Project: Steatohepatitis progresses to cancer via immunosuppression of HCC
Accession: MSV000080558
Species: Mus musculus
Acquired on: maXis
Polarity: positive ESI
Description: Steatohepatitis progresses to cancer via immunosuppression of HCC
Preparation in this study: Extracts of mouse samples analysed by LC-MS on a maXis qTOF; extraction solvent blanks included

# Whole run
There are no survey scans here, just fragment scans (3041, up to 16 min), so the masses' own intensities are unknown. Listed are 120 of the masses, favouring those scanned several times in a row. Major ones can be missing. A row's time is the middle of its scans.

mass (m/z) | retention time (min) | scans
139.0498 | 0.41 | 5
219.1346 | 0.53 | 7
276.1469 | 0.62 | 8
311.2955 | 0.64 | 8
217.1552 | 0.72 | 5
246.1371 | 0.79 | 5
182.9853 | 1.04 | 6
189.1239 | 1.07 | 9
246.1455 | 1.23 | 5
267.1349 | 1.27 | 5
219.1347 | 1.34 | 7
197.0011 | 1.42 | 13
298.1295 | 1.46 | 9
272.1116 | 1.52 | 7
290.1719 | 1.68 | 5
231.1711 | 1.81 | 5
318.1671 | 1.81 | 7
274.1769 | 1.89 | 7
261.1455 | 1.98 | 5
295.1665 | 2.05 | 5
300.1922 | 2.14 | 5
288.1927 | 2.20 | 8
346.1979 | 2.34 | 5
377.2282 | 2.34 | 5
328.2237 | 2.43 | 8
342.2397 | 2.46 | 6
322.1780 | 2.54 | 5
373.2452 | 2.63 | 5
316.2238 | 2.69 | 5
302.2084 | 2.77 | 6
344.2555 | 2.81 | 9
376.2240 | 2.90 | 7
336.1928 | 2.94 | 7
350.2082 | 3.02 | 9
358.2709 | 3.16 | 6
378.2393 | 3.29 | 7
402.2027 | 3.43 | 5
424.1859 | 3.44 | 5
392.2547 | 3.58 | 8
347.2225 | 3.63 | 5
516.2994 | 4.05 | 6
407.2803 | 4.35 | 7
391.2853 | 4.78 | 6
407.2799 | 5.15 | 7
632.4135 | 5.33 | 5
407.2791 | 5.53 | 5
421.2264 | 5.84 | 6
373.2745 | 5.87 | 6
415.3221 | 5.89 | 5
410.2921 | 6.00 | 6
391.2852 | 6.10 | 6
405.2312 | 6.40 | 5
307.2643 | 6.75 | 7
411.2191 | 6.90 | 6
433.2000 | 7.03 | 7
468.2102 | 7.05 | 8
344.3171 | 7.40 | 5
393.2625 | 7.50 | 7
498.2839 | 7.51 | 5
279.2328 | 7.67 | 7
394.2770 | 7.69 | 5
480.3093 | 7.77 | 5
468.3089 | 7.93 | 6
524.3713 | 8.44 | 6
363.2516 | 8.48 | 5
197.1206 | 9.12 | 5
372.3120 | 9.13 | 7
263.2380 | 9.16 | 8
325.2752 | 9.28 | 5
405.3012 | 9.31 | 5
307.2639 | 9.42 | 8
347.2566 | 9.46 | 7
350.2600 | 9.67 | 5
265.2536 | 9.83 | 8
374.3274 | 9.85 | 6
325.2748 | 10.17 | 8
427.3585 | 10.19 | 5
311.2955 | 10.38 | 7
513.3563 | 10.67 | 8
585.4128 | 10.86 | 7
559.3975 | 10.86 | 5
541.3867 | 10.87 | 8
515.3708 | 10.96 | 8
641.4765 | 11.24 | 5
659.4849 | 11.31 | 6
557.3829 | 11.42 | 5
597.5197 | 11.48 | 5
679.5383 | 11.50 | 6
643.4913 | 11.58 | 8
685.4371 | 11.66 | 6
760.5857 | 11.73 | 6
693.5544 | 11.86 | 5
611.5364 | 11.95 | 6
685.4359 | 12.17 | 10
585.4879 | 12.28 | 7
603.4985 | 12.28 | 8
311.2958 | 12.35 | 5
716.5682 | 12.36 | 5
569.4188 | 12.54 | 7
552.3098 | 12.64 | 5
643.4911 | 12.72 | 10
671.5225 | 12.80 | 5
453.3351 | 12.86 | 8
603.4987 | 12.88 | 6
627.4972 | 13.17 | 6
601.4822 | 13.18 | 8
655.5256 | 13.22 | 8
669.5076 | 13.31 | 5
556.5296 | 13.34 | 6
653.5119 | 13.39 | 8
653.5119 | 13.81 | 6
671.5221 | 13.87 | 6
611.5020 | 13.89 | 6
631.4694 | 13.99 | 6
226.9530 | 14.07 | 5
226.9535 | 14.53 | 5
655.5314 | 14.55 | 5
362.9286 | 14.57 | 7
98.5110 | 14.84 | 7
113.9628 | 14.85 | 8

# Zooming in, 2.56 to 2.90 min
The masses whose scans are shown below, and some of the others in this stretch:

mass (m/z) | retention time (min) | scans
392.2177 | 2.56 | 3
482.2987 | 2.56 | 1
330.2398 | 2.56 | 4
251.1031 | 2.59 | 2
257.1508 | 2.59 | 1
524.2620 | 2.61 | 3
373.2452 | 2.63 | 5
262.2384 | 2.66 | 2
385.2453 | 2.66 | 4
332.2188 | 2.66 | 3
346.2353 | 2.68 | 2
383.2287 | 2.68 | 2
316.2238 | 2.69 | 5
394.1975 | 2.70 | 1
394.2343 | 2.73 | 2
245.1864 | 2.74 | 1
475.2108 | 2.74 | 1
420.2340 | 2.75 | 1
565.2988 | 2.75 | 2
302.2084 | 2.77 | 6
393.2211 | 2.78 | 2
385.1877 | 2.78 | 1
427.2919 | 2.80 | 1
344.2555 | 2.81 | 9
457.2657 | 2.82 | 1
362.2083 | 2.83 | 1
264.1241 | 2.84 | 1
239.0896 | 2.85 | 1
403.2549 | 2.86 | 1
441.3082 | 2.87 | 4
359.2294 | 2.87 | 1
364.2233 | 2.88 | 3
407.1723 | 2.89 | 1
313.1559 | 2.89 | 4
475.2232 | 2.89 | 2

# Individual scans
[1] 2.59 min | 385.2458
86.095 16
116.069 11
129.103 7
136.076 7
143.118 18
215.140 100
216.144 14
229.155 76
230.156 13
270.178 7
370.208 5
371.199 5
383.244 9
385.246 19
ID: Best ion formula, uncertain: C18H33N4O5+. This scan alone may not settle the call.

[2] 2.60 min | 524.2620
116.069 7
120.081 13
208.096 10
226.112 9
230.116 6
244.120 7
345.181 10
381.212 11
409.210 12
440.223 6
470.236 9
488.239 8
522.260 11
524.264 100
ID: Mass differences fit 2 H2O to 488.239. Low-mass fragments fit 120.081 C8H10N+. Commonly read as 120.081 (phenylalanine immonium), though other structures fit. No formula scored well. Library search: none.

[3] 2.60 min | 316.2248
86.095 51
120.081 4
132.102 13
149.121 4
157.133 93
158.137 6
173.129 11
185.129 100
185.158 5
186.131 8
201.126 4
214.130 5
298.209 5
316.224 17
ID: Likely formula C15H29N3O4 ([M+H]+, ion C15H30N3O4+).
Structure candidates for C15H29N3O4 [M+H]+, most likely first: Ala-Ile-Ile, CCC(C)C(NC(=O)C(NC(=O)C(C)N)C(C)CC)C(=O)O: 8% | Ala-Ile-Leu, CCC(C)C(NC(=O)C(C)N)C(=O)NC(CC(C)C)C(=O)O: 6% | Ala-Leu-Ile, CCC(C)C(NC(=O)C(CC(C)C)NC(=O)C(C)N)C(=O)O: 5% | Ala-Leu-Leu, CC(C)CC(NC(=O)C(CC(C)C)NC(=O)C(C)N)C(=O)O: 3% | not listed: 78%
Peaks: 316.224 C15H30N3O4+ (precursor) | 201.126 C14H17O+ | 185.129 C9H17N2O2+ | 173.129 C8H17N2O2+ | 157.133 C8H17N2O+ | 132.102 C6H14NO2+ | 120.081 C8H10N+

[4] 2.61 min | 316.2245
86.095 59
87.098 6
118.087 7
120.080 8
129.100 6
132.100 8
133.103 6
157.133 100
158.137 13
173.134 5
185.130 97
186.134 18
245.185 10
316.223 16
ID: Best ion formula, uncertain: C15H30N3O4+. This scan alone may not settle the call.

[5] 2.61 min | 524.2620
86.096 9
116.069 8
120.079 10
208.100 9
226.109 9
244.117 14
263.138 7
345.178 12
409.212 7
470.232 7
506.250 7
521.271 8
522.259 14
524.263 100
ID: Mass differences fit H2O to 506.250. Low-mass fragments fit 86.096 C5H12N+. Commonly read as 86.096 (leucine or isoleucine immonium), though other structures fit. No formula scored well. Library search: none.

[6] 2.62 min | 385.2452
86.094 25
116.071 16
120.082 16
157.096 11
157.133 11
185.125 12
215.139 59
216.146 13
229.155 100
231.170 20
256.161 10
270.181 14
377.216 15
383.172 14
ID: Ion formula C18H33N4O5+; adduct and structure open. This scan alone may not settle the call.

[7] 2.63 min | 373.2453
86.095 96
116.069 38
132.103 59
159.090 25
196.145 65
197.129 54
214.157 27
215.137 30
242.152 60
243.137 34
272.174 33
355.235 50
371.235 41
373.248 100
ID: No formula scored well. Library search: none.

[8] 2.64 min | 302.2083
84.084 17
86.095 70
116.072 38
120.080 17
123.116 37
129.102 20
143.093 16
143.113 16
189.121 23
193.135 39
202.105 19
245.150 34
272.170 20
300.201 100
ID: Best ion formula, uncertain: C14H28N3O4+. This scan alone may not settle the call. Some main peaks are unassigned, so the spectrum may be mixed.

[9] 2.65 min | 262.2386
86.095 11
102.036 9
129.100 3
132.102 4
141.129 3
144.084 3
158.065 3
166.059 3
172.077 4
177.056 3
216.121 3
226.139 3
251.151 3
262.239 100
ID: No formula scored well. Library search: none.

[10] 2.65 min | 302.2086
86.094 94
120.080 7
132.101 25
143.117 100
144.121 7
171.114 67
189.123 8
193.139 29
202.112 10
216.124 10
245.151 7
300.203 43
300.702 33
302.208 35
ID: Best ion formula, uncertain: C14H28N3O4+. This scan alone may not settle the call.

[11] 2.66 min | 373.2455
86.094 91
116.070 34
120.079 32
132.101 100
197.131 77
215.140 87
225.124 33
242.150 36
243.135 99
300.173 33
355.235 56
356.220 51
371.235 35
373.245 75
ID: Likely formula C17H32N4O5 ([M+H]+, ion C17H33N4O5+).
Peaks: 373.245 C17H33N4O5+ (precursor) | 243.135 C14H17N3O+• | 225.124 C11H17N2O3+ | 197.131 C15H17+ | 132.101 C6H14NO2+ | 120.079 C8H10N+ | 116.070 C5H10NO2+

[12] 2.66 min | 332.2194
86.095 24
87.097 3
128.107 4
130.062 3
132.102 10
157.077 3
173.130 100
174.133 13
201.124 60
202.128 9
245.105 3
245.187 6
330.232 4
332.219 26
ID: Best ion formula, uncertain: C15H30N3O5+. This scan alone may not settle the call.

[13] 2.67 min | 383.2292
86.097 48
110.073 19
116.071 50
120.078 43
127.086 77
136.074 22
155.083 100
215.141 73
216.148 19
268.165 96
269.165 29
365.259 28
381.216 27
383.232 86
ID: Low-mass fragments fit 127.086 C6H11N2O+. No formula scored well. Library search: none.

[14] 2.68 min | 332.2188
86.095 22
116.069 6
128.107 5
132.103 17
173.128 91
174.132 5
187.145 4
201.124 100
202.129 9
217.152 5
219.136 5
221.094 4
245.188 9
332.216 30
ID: Ion formula C15H30N3O5+; adduct and structure open. This scan alone may not settle the call.

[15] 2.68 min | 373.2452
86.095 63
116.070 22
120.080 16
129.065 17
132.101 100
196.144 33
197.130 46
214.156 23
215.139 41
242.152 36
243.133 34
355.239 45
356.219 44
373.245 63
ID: Likely formula C17H32N4O5 ([M+H]+, ion C17H33N4O5+).
Structure candidates for C17H32N4O5 [M+H]+, most likely first: Gln-Leu-Leu, CC(C)CC(NC(=O)C(CC(C)C)NC(=O)C(N)CCC(N)=O)C(=O)O: 6% | Gln-Ile-Leu, CCC(C)C(NC(=O)C(N)CCC(N)=O)C(=O)NC(CC(C)C)C(=O)O: 4% | Gln-Leu-Ile, CCC(C)C(NC(=O)C(CC(C)C)NC(=O)C(N)CCC(N)=O)C(=O)O: 3% | not listed: 87%
Peaks: 373.245 C17H33N4O5+ (precursor) | 243.133 C11H19N2O4+ | 242.152 C14H18N4+• | 215.139 C10H19N2O3+ | 196.144 C10H18N3O+ | 132.101 C6H14NO2+ | 129.065 C5H9N2O2+ | 120.080 C8H10N+ | 116.070 C5H10NO2+

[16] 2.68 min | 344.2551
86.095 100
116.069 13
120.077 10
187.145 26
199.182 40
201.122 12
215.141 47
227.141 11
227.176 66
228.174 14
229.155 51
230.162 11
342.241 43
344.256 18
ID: Best ion formula, uncertain: C17H34N3O4+. This scan alone may not settle the call.

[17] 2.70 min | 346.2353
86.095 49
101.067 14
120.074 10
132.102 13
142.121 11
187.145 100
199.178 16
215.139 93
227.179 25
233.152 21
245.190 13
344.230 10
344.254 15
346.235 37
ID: Best ion formula, uncertain: C16H32N3O5+. This scan alone may not settle the call.

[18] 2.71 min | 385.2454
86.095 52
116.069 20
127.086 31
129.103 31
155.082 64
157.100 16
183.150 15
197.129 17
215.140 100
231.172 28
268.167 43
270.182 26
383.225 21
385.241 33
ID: Ion formula C18H33N4O5+; adduct and structure open. This scan alone may not settle the call.

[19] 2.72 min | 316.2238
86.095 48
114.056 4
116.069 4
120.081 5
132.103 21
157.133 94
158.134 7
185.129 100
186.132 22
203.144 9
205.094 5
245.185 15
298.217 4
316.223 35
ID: Best ion formula, uncertain: C15H30N3O4+. This scan alone may not settle the call.

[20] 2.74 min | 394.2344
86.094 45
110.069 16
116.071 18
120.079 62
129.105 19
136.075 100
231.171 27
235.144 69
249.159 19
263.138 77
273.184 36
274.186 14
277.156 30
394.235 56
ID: Low-mass fragments fit 136.075 C8H10NO+, 116.071 C5H10NO2+. Commonly read as 136.075 (tyrosine immonium), though other structures fit. No formula scored well. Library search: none.

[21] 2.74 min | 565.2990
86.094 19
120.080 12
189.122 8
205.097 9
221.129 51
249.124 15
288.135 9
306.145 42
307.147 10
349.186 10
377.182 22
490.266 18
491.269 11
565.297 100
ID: Likely formula C26H40N6O8 ([M+H]+, ion C26H41N6O8+). Likely class: Polypeptides.
Peaks: 565.297 C26H41N6O8+ (precursor) | 349.186 C17H25N4O4+ | 306.145 C15H20N3O4+ | 249.124 C16H15N3+• | 205.097 C11H13N2O2+ | 120.080 C8H10N+

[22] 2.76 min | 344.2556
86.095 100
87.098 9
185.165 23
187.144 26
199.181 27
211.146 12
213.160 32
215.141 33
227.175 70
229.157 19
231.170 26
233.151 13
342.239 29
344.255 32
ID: Ion formula C17H34N3O4+; adduct and structure open.
Peaks: 344.255 C17H34N3O4+ (precursor) | 231.170 C11H23N2O3+ | 229.157 C16H21O+ | 227.175 C12H23N2O2+ | 213.160 C11H21N2O2+ | 211.146 C16H19+ | 187.144 C9H19N2O2+ | 185.165 C10H21N2O+

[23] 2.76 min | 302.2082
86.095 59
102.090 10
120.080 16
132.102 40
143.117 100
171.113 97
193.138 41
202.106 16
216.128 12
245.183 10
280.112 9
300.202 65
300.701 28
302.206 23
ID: Best ion formula, uncertain: C14H28N3O4+. This scan alone may not settle the call.
Structure candidates for C14H27N3O4 [M+H]+, most likely first: Gly-Leu-Leu, CC(C)CC(NC(=O)C(CC(C)C)NC(=O)CN)C(=O)O: 15% | Gly-Ile-Leu, CCC(C)C(NC(=O)CN)C(=O)NC(CC(C)C)C(=O)O: 8% | Gly-Leu-Ile, CCC(C)C(NC(=O)C(CC(C)C)NC(=O)CN)C(=O)O: 6% | Gly-Ile-Ile, CCC(C)C(NC(=O)C(NC(=O)CN)C(C)CC)C(=O)O: 4% | CC(C)CC(N)C(=O)NCC(=O)NC(CC(C)C)C(=O)O: 4% | not listed: 63%
Peaks: 302.206 C14H28N3O4+ (precursor) | 202.106 C9H16NO4+ | 171.113 C8H15N2O2+ | 143.117 C7H15N2O+ | 132.102 C6H14NO2+ | 120.080 C8H10N+

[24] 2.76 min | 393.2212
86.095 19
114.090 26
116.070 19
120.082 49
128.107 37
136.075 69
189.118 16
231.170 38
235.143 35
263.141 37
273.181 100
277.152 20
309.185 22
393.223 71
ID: Low-mass fragments fit 136.075 C8H10NO+, 128.107 C7H14NO+, 116.070 C5H10NO2+. Commonly read as 136.075 (tyrosine immonium), though other structures fit. No formula scored well. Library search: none.

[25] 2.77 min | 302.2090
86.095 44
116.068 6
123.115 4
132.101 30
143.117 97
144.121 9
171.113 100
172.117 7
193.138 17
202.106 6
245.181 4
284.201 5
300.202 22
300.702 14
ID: Best ion formula, uncertain: C14H28N3O4+. This scan alone may not settle the call.

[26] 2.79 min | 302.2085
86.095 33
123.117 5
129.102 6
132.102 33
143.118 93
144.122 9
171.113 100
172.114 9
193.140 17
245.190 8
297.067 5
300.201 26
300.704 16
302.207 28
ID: Likely formula C14H27N3O4 ([M+H]+, ion C14H28N3O4+).
Structure candidates for C14H27N3O4 [M+H]+, most likely first: Gly-Leu-Ile, CCC(C)C(NC(=O)C(CC(C)C)NC(=O)CN)C(=O)O: 7% | Gly-Leu-Leu, CC(C)CC(NC(=O)C(CC(C)C)NC(=O)CN)C(=O)O: 5% | CC(C)CC(N)C(=O)NCC(=O)NC(CC(C)C)C(=O)O: 4% | Gly-Ile-Leu, CCC(C)C(NC(=O)CN)C(=O)NC(CC(C)C)C(=O)O: 4% | Gly-Ile-Ile, CCC(C)C(NC(=O)C(NC(=O)CN)C(C)CC)C(=O)O: 4% | not listed: 76%
Peaks: 302.207 C14H28N3O4+ (precursor) | 171.113 C8H15N2O2+ | 143.118 C7H15N2O+ | 132.102 C6H14NO2+ | 129.102 C6H13N2O+ | 123.117 C9H15+ | 86.095 C5H12N+

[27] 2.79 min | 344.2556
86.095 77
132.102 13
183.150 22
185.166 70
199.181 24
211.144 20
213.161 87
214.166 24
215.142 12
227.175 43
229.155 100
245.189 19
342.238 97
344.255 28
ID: Ion formula C17H34N3O4+; adduct and structure open. This scan alone may not settle the call.

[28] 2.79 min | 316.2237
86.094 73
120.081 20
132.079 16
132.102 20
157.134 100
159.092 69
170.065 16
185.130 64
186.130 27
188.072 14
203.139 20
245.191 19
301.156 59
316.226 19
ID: Best ion formula, uncertain: C15H30N3O4+. This scan alone may not settle the call.

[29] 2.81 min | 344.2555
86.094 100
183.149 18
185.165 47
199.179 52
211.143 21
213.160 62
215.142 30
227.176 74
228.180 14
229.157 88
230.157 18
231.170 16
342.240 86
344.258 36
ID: Ion formula C17H34N3O4+; adduct and structure open.

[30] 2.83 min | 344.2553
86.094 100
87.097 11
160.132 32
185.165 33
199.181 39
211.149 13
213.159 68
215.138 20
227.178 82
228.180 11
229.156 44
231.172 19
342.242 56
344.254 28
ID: Ion formula C17H34N3O4+; adduct and structure open.

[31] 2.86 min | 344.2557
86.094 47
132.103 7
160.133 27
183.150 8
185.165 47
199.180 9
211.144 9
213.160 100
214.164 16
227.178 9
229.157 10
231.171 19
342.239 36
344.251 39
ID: Ion formula C17H34N3O4+; adduct and structure open. This scan alone may not settle the call.

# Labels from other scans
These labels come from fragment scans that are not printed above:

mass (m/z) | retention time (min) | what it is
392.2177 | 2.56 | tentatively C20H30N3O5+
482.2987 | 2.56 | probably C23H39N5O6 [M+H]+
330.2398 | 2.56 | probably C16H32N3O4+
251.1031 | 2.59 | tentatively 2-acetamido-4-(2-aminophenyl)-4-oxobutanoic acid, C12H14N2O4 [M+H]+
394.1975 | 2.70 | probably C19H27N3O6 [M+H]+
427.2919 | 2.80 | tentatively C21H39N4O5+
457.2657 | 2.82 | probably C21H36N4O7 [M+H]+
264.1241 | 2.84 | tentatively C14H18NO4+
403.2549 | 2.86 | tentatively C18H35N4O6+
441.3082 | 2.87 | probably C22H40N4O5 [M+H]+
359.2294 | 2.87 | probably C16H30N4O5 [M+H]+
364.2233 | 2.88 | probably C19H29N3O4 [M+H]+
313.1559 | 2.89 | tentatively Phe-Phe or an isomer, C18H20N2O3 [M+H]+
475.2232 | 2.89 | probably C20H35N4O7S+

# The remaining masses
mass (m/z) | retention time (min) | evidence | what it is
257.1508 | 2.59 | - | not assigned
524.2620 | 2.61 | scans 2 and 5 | not assigned
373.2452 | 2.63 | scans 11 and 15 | probably C17H32N4O5 [M+H]+
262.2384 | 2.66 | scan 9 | not assigned
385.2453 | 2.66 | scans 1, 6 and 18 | tentatively C18H33N4O5+
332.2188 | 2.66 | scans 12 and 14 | tentatively C15H30N3O5+
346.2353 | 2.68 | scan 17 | tentatively C16H32N3O5+
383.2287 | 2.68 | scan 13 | not assigned
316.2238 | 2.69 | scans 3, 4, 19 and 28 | probably C15H29N3O4 [M+H]+
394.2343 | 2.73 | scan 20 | not assigned
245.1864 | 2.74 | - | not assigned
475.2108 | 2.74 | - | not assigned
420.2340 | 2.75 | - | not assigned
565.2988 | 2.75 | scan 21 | probably C26H40N6O8 [M+H]+
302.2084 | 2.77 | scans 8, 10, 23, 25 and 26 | probably C14H27N3O4 [M+H]+
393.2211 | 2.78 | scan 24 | not assigned
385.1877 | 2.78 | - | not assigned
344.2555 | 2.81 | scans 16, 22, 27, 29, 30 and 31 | tentatively C17H34N3O4+
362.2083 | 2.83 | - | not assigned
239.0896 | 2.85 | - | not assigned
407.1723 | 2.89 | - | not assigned